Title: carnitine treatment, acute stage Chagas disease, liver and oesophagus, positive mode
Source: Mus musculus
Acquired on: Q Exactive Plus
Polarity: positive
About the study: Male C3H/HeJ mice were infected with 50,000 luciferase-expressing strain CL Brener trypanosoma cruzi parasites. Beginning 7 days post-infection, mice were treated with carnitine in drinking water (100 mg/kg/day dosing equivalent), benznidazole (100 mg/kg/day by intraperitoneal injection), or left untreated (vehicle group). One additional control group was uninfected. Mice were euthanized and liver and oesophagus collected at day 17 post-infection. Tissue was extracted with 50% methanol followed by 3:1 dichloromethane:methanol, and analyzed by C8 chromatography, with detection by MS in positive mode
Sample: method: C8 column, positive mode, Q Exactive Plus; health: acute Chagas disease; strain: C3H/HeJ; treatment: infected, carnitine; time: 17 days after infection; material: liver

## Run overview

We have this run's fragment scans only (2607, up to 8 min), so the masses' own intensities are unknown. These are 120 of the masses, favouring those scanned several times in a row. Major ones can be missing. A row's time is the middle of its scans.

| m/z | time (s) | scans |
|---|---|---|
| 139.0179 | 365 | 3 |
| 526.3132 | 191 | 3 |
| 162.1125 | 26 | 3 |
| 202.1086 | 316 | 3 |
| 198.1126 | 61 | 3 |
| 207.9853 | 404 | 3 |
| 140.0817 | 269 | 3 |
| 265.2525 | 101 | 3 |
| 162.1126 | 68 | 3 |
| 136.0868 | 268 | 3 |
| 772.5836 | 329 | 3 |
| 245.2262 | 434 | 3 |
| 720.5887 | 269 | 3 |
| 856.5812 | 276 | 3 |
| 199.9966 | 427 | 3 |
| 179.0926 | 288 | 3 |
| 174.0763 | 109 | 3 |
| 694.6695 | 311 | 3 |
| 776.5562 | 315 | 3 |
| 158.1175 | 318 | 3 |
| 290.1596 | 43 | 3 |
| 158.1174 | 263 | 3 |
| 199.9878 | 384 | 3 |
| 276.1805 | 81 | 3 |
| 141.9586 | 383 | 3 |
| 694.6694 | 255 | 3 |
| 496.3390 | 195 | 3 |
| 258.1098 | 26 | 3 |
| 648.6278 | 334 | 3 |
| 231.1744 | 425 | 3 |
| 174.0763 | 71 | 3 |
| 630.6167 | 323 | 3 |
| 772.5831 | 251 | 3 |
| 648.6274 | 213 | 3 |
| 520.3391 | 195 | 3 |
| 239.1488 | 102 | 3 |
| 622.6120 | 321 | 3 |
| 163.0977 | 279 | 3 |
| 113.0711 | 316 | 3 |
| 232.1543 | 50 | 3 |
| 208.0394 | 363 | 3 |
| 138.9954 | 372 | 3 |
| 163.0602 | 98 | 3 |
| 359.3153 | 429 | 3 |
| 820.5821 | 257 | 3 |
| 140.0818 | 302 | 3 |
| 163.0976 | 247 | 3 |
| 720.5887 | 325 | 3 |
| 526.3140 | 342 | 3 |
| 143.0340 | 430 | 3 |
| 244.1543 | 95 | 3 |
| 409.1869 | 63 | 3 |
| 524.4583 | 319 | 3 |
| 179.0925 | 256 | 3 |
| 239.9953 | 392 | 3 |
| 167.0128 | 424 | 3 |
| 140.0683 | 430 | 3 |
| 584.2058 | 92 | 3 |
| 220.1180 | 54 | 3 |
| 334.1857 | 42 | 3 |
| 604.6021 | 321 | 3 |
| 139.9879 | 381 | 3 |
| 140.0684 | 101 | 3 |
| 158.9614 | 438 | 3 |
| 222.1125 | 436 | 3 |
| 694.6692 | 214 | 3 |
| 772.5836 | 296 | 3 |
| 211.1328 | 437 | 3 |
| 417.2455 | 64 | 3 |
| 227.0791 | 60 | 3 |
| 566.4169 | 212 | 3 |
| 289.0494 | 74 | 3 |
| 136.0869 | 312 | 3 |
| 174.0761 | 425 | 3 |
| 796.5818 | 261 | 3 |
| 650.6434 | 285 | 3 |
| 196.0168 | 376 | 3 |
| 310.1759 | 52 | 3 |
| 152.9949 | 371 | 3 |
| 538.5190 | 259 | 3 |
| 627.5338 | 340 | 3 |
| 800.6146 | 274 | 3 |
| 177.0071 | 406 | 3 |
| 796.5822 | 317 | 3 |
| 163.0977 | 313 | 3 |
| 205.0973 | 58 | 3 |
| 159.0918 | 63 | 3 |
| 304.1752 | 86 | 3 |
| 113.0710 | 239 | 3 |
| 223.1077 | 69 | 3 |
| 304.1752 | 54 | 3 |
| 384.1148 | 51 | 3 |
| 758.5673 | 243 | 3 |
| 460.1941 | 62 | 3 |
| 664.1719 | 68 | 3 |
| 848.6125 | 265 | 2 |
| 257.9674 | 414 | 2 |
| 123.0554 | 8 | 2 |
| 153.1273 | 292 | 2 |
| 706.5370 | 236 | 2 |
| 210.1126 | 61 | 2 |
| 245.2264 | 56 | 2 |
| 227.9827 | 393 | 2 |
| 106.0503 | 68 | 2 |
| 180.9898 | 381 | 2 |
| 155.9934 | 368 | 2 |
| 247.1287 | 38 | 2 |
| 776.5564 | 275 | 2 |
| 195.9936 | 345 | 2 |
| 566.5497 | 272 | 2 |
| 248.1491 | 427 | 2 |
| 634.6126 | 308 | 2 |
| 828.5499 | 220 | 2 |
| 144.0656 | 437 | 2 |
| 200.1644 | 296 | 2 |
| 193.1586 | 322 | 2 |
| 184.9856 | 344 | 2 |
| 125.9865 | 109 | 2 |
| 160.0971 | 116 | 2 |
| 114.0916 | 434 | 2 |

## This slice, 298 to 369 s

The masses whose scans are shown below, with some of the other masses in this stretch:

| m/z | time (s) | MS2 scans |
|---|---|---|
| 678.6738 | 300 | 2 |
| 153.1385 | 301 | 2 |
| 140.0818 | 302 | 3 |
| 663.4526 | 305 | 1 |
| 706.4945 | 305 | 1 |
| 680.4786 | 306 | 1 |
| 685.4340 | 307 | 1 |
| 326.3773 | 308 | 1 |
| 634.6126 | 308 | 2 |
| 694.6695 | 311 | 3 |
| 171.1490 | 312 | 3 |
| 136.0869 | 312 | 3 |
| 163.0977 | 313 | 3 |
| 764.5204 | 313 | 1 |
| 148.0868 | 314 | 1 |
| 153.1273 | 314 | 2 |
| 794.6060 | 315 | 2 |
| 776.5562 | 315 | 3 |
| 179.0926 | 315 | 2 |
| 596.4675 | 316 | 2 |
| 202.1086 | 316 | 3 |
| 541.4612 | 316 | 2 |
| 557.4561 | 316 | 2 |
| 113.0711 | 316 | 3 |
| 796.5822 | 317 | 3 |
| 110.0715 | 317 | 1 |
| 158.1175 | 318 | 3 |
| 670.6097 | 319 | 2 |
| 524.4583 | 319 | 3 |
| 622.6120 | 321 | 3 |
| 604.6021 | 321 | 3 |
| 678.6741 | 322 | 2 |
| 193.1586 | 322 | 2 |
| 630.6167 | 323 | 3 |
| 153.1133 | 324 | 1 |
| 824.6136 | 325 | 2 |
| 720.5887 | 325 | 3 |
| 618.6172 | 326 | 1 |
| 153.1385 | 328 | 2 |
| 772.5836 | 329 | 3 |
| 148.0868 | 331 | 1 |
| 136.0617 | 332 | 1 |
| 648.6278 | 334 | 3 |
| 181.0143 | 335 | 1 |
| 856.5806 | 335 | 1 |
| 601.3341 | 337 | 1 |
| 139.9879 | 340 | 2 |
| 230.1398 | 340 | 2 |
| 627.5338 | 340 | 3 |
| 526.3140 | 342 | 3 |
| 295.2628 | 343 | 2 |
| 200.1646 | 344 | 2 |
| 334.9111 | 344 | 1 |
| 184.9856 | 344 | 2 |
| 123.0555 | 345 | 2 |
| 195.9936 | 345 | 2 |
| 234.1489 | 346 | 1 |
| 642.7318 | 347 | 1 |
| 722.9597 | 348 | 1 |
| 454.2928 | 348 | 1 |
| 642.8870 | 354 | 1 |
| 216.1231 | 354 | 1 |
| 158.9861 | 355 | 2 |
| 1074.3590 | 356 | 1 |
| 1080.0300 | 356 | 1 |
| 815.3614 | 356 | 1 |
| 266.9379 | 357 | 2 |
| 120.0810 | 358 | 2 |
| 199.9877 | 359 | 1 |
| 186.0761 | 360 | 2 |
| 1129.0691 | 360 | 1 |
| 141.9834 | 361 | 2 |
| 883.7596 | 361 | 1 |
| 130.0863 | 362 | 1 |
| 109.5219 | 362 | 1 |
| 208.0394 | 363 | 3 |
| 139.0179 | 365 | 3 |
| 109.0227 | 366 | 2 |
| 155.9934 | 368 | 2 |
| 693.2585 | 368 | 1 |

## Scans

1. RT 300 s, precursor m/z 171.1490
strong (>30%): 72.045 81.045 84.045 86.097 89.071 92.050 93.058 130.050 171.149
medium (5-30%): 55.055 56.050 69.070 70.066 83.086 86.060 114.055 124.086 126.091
Ion formula probably C9H19N2O+.
Fragment ions: 55.055 = C4H7+ | 56.050 = C3H6N+ | 69.070 = C5H9+ | 70.066 = C4H8N+ | 72.045 = C3H6NO+ | 81.045 = C4H5N2+ | 83.086 = C6H11+ | 84.045 = C4H6NO+ | 86.060 = C4H8NO+ | 86.097 = C5H12N+ | 89.071 = C3H9N2O+ | 92.050 = C6H6N+ | 93.058 = C6H7N+• | 126.091 = C7H12NO+ | 171.149 = precursor

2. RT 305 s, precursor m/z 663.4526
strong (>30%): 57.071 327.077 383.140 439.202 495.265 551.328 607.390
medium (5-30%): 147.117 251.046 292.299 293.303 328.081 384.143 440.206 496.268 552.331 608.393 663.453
Tentative: Tris(2,4-di-tert-butylphenyl)phosphate (C42H63O4P, [M+H]+), CC(C)(C)c1ccc(OP(=O)(Oc2ccc(C(C)(C)C)cc2C(C)(C)C)Oc2ccc(C(C)(C)C)cc2C(C)(C)C)c(C(C)(C)C)c1, or a close isomer.
Fragment ions: 327.077 = C18H16O4P+ | 383.140 = C22H24O4P+ | 439.202 = C26H32O4P+ | 495.265 = C30H40O4P+ | 551.328 = C34H48O4P+ | 607.390 = C38H56O4P+ | 663.453 = precursor

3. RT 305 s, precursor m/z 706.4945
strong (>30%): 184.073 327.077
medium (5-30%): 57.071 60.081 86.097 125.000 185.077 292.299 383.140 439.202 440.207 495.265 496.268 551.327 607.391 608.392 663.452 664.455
Low-mass fragments fit 86.097 C5H12N+, 60.081 C3H10N+, 57.071 C4H9+. No formula scored well. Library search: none.

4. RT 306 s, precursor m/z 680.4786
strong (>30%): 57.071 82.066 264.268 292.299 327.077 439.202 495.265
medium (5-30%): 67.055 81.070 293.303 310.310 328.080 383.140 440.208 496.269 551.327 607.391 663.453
Elutes with scan 2, and the two masses fit one molecule, C42H63O4P, as [M+H]+ there and [M+NH4]+ here. So this ion is probably C42H67NO4P+.
Fragment ions: 57.071 = C4H9+ | 67.055 = C5H7+ | 81.070 = C6H9+ | 264.268 = C18H34N+ | 292.299 = C20H38N+ | 310.310 = C20H40NO+ | 327.077 = C18H16O4P+ | 383.140 = C22H24O4P+ | 439.202 = C26H32O4P+ | 495.265 = C30H40O4P+ | 607.391 = C38H56O4P+ | 663.453 = C42H64O4P+

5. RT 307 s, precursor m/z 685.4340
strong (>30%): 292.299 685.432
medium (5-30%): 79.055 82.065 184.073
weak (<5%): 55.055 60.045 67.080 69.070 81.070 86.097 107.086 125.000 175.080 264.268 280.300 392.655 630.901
Appears at about the same time as scan 2, and the two masses fit one molecule, C42H63O4P, as [M+H]+ there and [M+Na]+ here. From this scan alone: Low-mass fragments fit 107.086 C8H11+, 86.097 C5H12N+, 82.065 C5H8N+, 81.070 C6H9+, 79.055 C6H7+, 69.070 C5H9+, 60.045 C2H6NO+, 55.055 C4H7+. No formula scored well. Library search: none.

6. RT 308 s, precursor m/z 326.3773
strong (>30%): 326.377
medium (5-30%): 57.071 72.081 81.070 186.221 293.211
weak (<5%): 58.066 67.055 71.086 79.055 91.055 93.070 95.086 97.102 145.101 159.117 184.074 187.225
[M]+ of C22H48N; probably Didecyl-dimethylammonium, CCCCCCCCCC[N+](C)(C)CCCCCCCCCC or a near isomer. Likely class: Organonitrogen compounds.
Fragment ions: 57.071 = C4H9+ | 58.066 = C3H8N+ | 71.086 = C5H11+ | 72.081 = C4H10N+ | 97.102 = C7H13+ | 186.221 = C12H28N+ | 326.377 = precursor

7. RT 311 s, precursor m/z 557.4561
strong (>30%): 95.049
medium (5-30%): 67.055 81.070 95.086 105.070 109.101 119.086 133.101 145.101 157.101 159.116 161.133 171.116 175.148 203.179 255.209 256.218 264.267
Ion formula probably C36H61O4+.
Fragment ions: 67.055 = C5H7+ | 81.070 = C6H9+ | 95.049 = C6H7O+ | 95.086 = C7H11+ | 105.070 = C8H9+ | 109.101 = C8H13+ | 119.086 = C9H11+ | 133.101 = C10H13+ | 145.101 = C11H13+ | 157.101 = C12H13+ | 159.116 = C12H15+ | 161.133 = C12H17+ | 171.116 = C13H15+ | 175.148 = C13H19+ | 203.179 = C15H23+ | 256.218 = C19H28+•

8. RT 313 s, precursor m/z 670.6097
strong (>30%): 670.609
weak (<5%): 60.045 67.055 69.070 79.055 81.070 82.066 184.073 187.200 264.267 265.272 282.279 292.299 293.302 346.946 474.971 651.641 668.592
Composition C42H81NNaO3+; not identified further. Another ion of the same compound would help confirm this.
Fragment ions: 60.045 = C2H6NO+ | 67.055 = C5H7+ | 69.070 = C5H9+ | 79.055 = C6H7+ | 81.070 = C6H9+ | 82.066 = C5H8N+ | 264.267 = C16H35NNa+ | 282.279 = C18H36NO+ | 292.299 = C18H39NNa+ | 670.609 = precursor

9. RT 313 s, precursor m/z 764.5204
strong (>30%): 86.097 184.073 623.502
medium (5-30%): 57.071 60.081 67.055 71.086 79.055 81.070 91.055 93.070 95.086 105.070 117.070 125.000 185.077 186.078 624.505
Ion formula probably C43H75NO8P+.
Fragment ions: 57.071 = C4H9+ | 60.081 = C3H10N+ | 67.055 = C5H7+ | 71.086 = C5H11+ | 79.055 = C6H7+ | 81.070 = C6H9+ | 86.097 = C5H12N+ | 91.055 = C7H7+ | 93.070 = C7H9+ | 95.086 = C7H11+ | 105.070 = C8H9+ | 117.070 = C9H9+ | 125.000 = C2H6O4P+ | 184.073 = C5H15NO4P+

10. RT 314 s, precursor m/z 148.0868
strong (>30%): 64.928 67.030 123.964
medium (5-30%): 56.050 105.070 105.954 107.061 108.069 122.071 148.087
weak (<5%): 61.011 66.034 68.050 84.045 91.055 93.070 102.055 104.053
Ion formula probably C8H10N3+. Some main peaks are unassigned, so the spectrum may be mixed.

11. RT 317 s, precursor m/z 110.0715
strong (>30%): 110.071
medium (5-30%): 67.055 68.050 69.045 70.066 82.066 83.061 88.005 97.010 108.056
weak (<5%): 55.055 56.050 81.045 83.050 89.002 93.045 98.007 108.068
Composition C5H8N3+; not identified further.
Fragment ions: 55.055 = C4H7+ | 56.050 = C3H6N+ | 68.050 = C4H6N+ | 69.045 = C3H5N2+ | 70.066 = C4H8N+ | 81.045 = C4H5N2+ | 83.061 = C4H7N2+ | 93.045 = C5H5N2+ | 110.071 = precursor

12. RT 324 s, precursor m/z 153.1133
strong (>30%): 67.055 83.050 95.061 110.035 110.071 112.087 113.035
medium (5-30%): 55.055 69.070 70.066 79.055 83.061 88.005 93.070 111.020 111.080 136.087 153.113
Composition C7H13N4+; not identified further.
Fragment ions: 55.055 = C4H7+ | 67.055 = C5H7+ | 69.070 = C5H9+ | 70.066 = C4H8N+ | 83.061 = C4H7N2+ | 95.061 = C5H7N2+ | 110.071 = C5H8N3+ | 112.087 = C5H10N3+ | 136.087 = C7H10N3+ | 153.113 = precursor

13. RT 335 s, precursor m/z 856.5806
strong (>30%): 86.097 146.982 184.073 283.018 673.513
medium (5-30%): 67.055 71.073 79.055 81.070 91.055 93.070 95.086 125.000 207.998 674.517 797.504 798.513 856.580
Ion formula probably C48H84NNaO8P+. This scan alone may not settle the call.
Fragment ions: 67.055 = C5H7+ | 79.055 = C6H7+ | 81.070 = C6H9+ | 86.097 = C5H12N+ | 91.055 = C7H7+ | 93.070 = C7H9+ | 95.086 = C7H11+ | 146.982 = C2H5NaO4P+ | 207.998 = C3H8NNaO6P+ | 856.580 = precursor

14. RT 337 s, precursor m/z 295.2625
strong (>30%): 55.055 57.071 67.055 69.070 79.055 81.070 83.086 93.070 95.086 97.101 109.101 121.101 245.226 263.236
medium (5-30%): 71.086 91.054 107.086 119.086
Tentatively the lipid FA 18:1;O methyl ester (C19H36O3, [M+H-H2O]+).
Fragment ions: 55.055 = C4H7+ | 57.071 = C4H9+ | 67.055 = C5H7+ | 69.070 = C5H9+ | 71.086 = C5H11+ | 79.055 = C6H7+ | 81.070 = C6H9+ | 83.086 = C6H11+ | 91.054 = C7H7+ | 93.070 = C7H9+ | 95.086 = C7H11+ | 97.101 = C7H13+ | 107.086 = C8H11+ | 109.101 = C8H13+ | 119.086 = C9H11+ | 121.101 = C9H13+

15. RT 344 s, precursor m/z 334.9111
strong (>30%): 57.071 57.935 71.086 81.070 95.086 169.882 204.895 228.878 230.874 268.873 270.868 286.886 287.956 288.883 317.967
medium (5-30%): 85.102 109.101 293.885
Reads as inorganic or metal-containing ion.

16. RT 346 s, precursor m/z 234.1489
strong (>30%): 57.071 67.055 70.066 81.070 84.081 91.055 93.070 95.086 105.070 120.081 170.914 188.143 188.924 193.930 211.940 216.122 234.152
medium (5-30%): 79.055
Low-mass fragments fit 120.081 C8H10N+, 105.070 C8H9+, 95.086 C7H11+, 93.070 C7H9+, 91.055 C7H7+, 84.081 C5H10N+, 81.070 C6H9+, 79.055 C6H7+, 70.066 C4H8N+, 67.055 C5H7+, 57.071 C4H9+. Often a marker: 120.081 (phenylalanine immonium), 91.055 (benzyl or tropylium), 84.081 (lysine or pipecolate immonium); isomers are possible. No formula scored well. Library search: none.

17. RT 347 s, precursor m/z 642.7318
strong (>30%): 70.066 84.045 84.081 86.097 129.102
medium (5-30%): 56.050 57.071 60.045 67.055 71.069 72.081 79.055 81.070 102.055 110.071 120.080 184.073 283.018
Low-mass fragments fit 120.080 C8H10N+, 110.071 C5H8N3+, 102.055 C4H8NO2+, 86.097 C5H12N+, 84.081 C5H10N+, 84.045 C4H6NO+, 81.070 C6H9+, 79.055 C6H7+, 72.081 C4H10N+, 70.066 C4H8N+, 67.055 C5H7+, 60.045 C2H6NO+, 57.071 C4H9+, 56.050 C3H6N+. Often a marker: 84.081 (lysine or pipecolate immonium), 84.045 (glutamate or glutamine fragment), 70.066 (proline immonium); isomers are possible. No formula scored well. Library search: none.

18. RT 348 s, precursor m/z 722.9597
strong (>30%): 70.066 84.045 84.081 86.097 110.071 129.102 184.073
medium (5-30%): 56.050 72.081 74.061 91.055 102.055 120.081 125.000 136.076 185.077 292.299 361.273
Low-mass fragments fit 120.081 C8H10N+, 110.071 C5H8N3+, 102.055 C4H8NO2+, 91.055 C7H7+, 86.097 C5H12N+, 84.081 C5H10N+, 84.045 C4H6NO+, 74.061 C3H8NO+, 72.081 C4H10N+, 70.066 C4H8N+, 56.050 C3H6N+. Often a marker: 120.081 (phenylalanine immonium), 110.071 (histidine immonium), 84.081 (lysine or pipecolate immonium); isomers are possible. No formula scored well. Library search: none.

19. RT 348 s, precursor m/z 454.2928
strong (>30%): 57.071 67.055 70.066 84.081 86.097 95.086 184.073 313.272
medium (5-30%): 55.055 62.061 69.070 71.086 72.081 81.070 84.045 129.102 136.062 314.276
Composition C21H45NO7P+; not identified further.
Fragment ions: 55.055 = C4H7+ | 57.071 = C4H9+ | 62.061 = C2H8NO+ | 67.055 = C5H7+ | 69.070 = C5H9+ | 70.066 = C4H8N+ | 71.086 = C5H11+ | 72.081 = C4H10N+ | 81.070 = C6H9+ | 84.045 = C4H6NO+ | 84.081 = C5H10N+ | 86.097 = C5H12N+ | 95.086 = C7H11+ | 184.073 = C5H15NO4P+

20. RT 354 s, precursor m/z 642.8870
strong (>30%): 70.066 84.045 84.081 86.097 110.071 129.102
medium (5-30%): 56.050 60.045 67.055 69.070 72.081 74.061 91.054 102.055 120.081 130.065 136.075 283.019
Low-mass fragments fit 130.065 C9H8N+, 120.081 C8H10N+, 110.071 C5H8N3+, 102.055 C4H8NO2+, 91.054 C7H7+, 86.097 C5H12N+, 84.081 C5H10N+, 84.045 C4H6NO+, 74.061 C3H8NO+, 72.081 C4H10N+, 70.066 C4H8N+, 69.070 C5H9+, 67.055 C5H7+, 60.045 C2H6NO+, 56.050 C3H6N+. Often a marker: 120.081 (phenylalanine immonium), 110.071 (histidine immonium), 84.081 (lysine or pipecolate immonium); isomers are possible. No formula scored well. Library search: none.

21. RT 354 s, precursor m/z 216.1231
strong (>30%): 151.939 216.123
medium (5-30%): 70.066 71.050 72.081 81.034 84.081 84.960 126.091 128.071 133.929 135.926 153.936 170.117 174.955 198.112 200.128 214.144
Ion formula probably C10H18NO4+.
Fragment ions: 70.066 = C4H8N+ | 71.050 = C4H7O+ | 72.081 = C4H10N+ | 81.034 = C5H5O+ | 84.081 = C5H10N+ | 126.091 = C7H12NO+ | 128.071 = C6H10NO2+ | 170.117 = C9H16NO2+ | 198.112 = C10H16NO3+ | 216.123 = precursor

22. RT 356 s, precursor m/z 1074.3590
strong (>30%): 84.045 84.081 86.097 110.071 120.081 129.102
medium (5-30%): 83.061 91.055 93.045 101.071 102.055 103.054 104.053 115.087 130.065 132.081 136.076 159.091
Low-mass fragments fit 159.091 C10H11N2+, 132.081 C9H10N+, 130.065 C9H8N+, 120.081 C8H10N+, 115.087 C5H11N2O+, 110.071 C5H8N3+, 103.054 C8H7+, 102.055 C4H8NO2+, 101.071 C4H9N2O+, 93.045 C5H5N2+, 91.055 C7H7+, 86.097 C5H12N+, 84.081 C5H10N+, 84.045 C4H6NO+, 83.061 C4H7N2+. Often a marker: 120.081 (phenylalanine immonium), 110.071 (histidine immonium), 86.097 (leucine or isoleucine immonium); isomers are possible. No formula scored well. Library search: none.

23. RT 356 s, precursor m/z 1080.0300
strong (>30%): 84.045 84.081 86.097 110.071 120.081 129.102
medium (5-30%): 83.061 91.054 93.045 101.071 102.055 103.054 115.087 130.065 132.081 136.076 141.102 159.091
Low-mass fragments fit 159.091 C10H11N2+, 132.081 C9H10N+, 130.065 C9H8N+, 120.081 C8H10N+, 115.087 C5H11N2O+, 110.071 C5H8N3+, 103.054 C8H7+, 102.055 C4H8NO2+, 101.071 C4H9N2O+, 93.045 C5H5N2+, 91.054 C7H7+, 86.097 C5H12N+, 84.081 C5H10N+, 84.045 C4H6NO+, 83.061 C4H7N2+. Often a marker: 120.081 (phenylalanine immonium), 110.071 (histidine immonium), 86.097 (leucine or isoleucine immonium); isomers are possible. No formula scored well. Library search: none.

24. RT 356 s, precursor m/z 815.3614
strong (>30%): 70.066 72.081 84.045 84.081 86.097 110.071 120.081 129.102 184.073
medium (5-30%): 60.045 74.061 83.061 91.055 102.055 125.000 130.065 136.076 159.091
Low-mass fragments fit 159.091 C10H11N2+, 130.065 C9H8N+, 120.081 C8H10N+, 110.071 C5H8N3+, 102.055 C4H8NO2+, 91.055 C7H7+, 86.097 C5H12N+, 84.081 C5H10N+, 84.045 C4H6NO+, 83.061 C4H7N2+, 74.061 C3H8NO+, 72.081 C4H10N+, 70.066 C4H8N+, 60.045 C2H6NO+. Often a marker: 120.081 (phenylalanine immonium), 110.071 (histidine immonium), 84.081 (lysine or pipecolate immonium); isomers are possible. No formula scored well. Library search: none.

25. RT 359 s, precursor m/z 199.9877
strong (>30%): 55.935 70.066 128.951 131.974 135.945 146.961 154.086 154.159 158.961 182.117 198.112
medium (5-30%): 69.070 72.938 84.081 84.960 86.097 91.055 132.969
Reads as inorganic or metal-containing ion. This scan alone may not settle the call.

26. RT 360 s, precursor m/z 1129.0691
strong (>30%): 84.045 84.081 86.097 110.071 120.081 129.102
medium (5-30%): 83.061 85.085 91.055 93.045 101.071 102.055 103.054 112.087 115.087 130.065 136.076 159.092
Low-mass fragments fit 159.092 C10H11N2+, 130.065 C9H8N+, 120.081 C8H10N+, 115.087 C5H11N2O+, 112.087 C5H10N3+, 110.071 C5H8N3+, 103.054 C8H7+, 102.055 C4H8NO2+, 101.071 C4H9N2O+, 93.045 C5H5N2+, 91.055 C7H7+, 86.097 C5H12N+, 84.081 C5H10N+, 84.045 C4H6NO+, 83.061 C4H7N2+. Often a marker: 120.081 (phenylalanine immonium), 110.071 (histidine immonium), 86.097 (leucine or isoleucine immonium); isomers are possible. No formula scored well. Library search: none.

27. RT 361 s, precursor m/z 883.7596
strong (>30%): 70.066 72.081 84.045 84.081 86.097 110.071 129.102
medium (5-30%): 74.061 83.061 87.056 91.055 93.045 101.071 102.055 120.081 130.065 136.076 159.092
Low-mass fragments fit 159.092 C10H11N2+, 130.065 C9H8N+, 120.081 C8H10N+, 110.071 C5H8N3+, 102.055 C4H8NO2+, 101.071 C4H9N2O+, 93.045 C5H5N2+, 91.055 C7H7+, 87.056 C3H7N2O+, 86.097 C5H12N+, 84.081 C5H10N+, 84.045 C4H6NO+, 83.061 C4H7N2+, 74.061 C3H8NO+, 72.081 C4H10N+, 70.066 C4H8N+. Often a marker: 120.081 (phenylalanine immonium), 110.071 (histidine immonium), 86.097 (leucine or isoleucine immonium); isomers are possible. No formula scored well. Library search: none.

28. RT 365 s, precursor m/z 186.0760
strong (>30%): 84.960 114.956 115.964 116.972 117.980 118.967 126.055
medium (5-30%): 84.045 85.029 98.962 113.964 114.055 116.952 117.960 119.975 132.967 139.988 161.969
Ion formula probably C8H12NO4+. Another ion of the same compound would help confirm this. Some main peaks are unassigned, so the spectrum may be mixed.

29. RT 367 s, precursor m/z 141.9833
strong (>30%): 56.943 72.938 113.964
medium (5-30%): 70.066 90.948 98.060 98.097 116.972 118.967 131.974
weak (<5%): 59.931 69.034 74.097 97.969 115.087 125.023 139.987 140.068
Reads as inorganic or metal-containing ion.

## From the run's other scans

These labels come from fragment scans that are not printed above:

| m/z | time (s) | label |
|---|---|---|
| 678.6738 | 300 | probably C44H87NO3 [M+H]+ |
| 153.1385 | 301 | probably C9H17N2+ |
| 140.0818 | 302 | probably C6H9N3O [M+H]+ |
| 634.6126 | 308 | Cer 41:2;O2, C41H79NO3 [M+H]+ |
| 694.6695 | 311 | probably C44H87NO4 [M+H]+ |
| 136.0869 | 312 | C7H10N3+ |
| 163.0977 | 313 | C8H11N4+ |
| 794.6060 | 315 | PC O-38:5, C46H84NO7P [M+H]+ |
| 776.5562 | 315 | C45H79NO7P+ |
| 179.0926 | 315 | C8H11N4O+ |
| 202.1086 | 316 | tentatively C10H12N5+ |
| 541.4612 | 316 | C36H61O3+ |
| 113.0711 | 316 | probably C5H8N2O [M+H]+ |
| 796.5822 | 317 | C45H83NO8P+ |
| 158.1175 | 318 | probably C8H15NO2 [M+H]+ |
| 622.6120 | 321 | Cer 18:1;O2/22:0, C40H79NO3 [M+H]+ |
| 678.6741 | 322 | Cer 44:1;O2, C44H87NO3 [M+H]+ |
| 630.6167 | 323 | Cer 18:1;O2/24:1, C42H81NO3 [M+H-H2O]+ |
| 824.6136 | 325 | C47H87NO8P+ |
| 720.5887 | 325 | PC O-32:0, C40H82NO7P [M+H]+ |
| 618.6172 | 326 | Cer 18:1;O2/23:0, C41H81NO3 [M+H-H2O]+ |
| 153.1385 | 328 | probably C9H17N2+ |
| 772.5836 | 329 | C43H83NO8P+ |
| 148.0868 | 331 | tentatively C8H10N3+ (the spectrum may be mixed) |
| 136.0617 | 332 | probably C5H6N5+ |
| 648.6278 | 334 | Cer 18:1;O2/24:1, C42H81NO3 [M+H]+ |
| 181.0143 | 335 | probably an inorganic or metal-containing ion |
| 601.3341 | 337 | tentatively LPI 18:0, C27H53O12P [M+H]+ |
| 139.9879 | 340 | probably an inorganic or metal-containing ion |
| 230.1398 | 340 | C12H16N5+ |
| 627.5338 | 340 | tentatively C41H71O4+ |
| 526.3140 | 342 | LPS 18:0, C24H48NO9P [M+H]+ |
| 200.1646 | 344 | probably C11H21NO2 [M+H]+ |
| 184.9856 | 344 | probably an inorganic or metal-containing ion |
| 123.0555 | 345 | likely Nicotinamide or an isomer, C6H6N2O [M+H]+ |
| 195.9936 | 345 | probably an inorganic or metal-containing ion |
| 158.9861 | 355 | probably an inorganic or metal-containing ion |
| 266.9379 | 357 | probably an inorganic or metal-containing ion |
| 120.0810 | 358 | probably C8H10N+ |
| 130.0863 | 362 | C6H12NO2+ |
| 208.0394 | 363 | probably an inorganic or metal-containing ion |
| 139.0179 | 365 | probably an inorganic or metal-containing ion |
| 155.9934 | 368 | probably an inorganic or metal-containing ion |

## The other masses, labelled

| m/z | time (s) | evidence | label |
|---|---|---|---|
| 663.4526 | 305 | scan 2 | tentatively Tris(2,4-di-tert-butylphenyl)phosphate or an isomer, C42H63O4P [M+H]+, usually a lab contaminant |
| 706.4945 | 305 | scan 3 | unassigned |
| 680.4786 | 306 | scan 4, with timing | probably [M+NH4]+ of the molecule that gives 663.4526 (tentatively Tris(2,4-di-tert-butylphenyl)phosphate or an isomer), usually a lab contaminant |
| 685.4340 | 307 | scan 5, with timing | probably [M+Na]+ of the molecule that gives 663.4526 (tentatively Tris(2,4-di-tert-butylphenyl)phosphate or an isomer), usually a lab contaminant |
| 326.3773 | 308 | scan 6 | likely Didecyl-dimethylammonium or an isomer, C22H48N [M]+, usually a lab contaminant |
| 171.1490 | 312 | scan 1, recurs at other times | tentatively C9H19N2O+ (perhaps background, or a peak's tail) |
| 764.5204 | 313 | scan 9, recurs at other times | tentatively C43H75NO8P+ (perhaps background, or a peak's tail) |
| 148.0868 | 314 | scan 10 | tentatively C8H10N3+ (the spectrum may be mixed) |
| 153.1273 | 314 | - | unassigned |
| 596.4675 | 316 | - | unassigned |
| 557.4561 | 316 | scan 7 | tentatively C36H61O4+ |
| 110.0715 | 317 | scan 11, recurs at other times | C5H8N3+ (perhaps background, or a peak's tail) |
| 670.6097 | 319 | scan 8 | probably C42H81NNaO3+ |
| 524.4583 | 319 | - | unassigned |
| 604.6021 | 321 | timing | probably [M+H-H2O]+ of the molecule that gives 622.6120 (Cer 18:1;O2/22:0) |
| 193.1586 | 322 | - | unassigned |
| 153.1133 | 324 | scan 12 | C7H13N4+ |
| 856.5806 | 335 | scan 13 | tentatively C48H84NNaO8P+ |
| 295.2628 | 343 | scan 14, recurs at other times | tentatively FA 18:1;O methyl ester, C19H36O3 [M+H-H2O]+ (perhaps background, or a peak's tail) |
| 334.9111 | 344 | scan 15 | probably an inorganic or metal-containing ion |
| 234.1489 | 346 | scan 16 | unassigned |
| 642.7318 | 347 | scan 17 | unassigned |
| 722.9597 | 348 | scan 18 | unassigned |
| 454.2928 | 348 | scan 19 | C21H45NO7P+ |
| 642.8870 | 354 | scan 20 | unassigned |
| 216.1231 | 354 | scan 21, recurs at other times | tentatively C10H18NO4+ (perhaps background, or a peak's tail) |
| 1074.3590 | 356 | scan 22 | unassigned |
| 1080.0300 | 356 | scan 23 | unassigned |
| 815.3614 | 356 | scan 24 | unassigned |
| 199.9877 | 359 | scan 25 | probably an inorganic or metal-containing ion |
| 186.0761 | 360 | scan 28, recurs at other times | tentatively C8H12NO4+ (the spectrum may be mixed) (perhaps background, or a peak's tail) |
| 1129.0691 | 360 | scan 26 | unassigned |
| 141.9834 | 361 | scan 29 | probably an inorganic or metal-containing ion |
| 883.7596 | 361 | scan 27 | unassigned |
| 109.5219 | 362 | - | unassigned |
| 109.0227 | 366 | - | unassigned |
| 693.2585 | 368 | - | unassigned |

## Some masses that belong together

- At 305 s, 3 masses probably come from one molecule, tentatively Tris(2,4-di-tert-butylphenyl)phosphate or an isomer (C42H63O4P), usually a lab contaminant: 663.4526 [M+H]+, 685.4340 [M+Na]+ and 680.4786 [M+NH4]+.
- At 321 s, 2 masses probably come from one molecule, Cer 18:1;O2/22:0 (C40H79NO3): 622.6120 [M+H]+ and 604.6021 [M+H-H2O]+.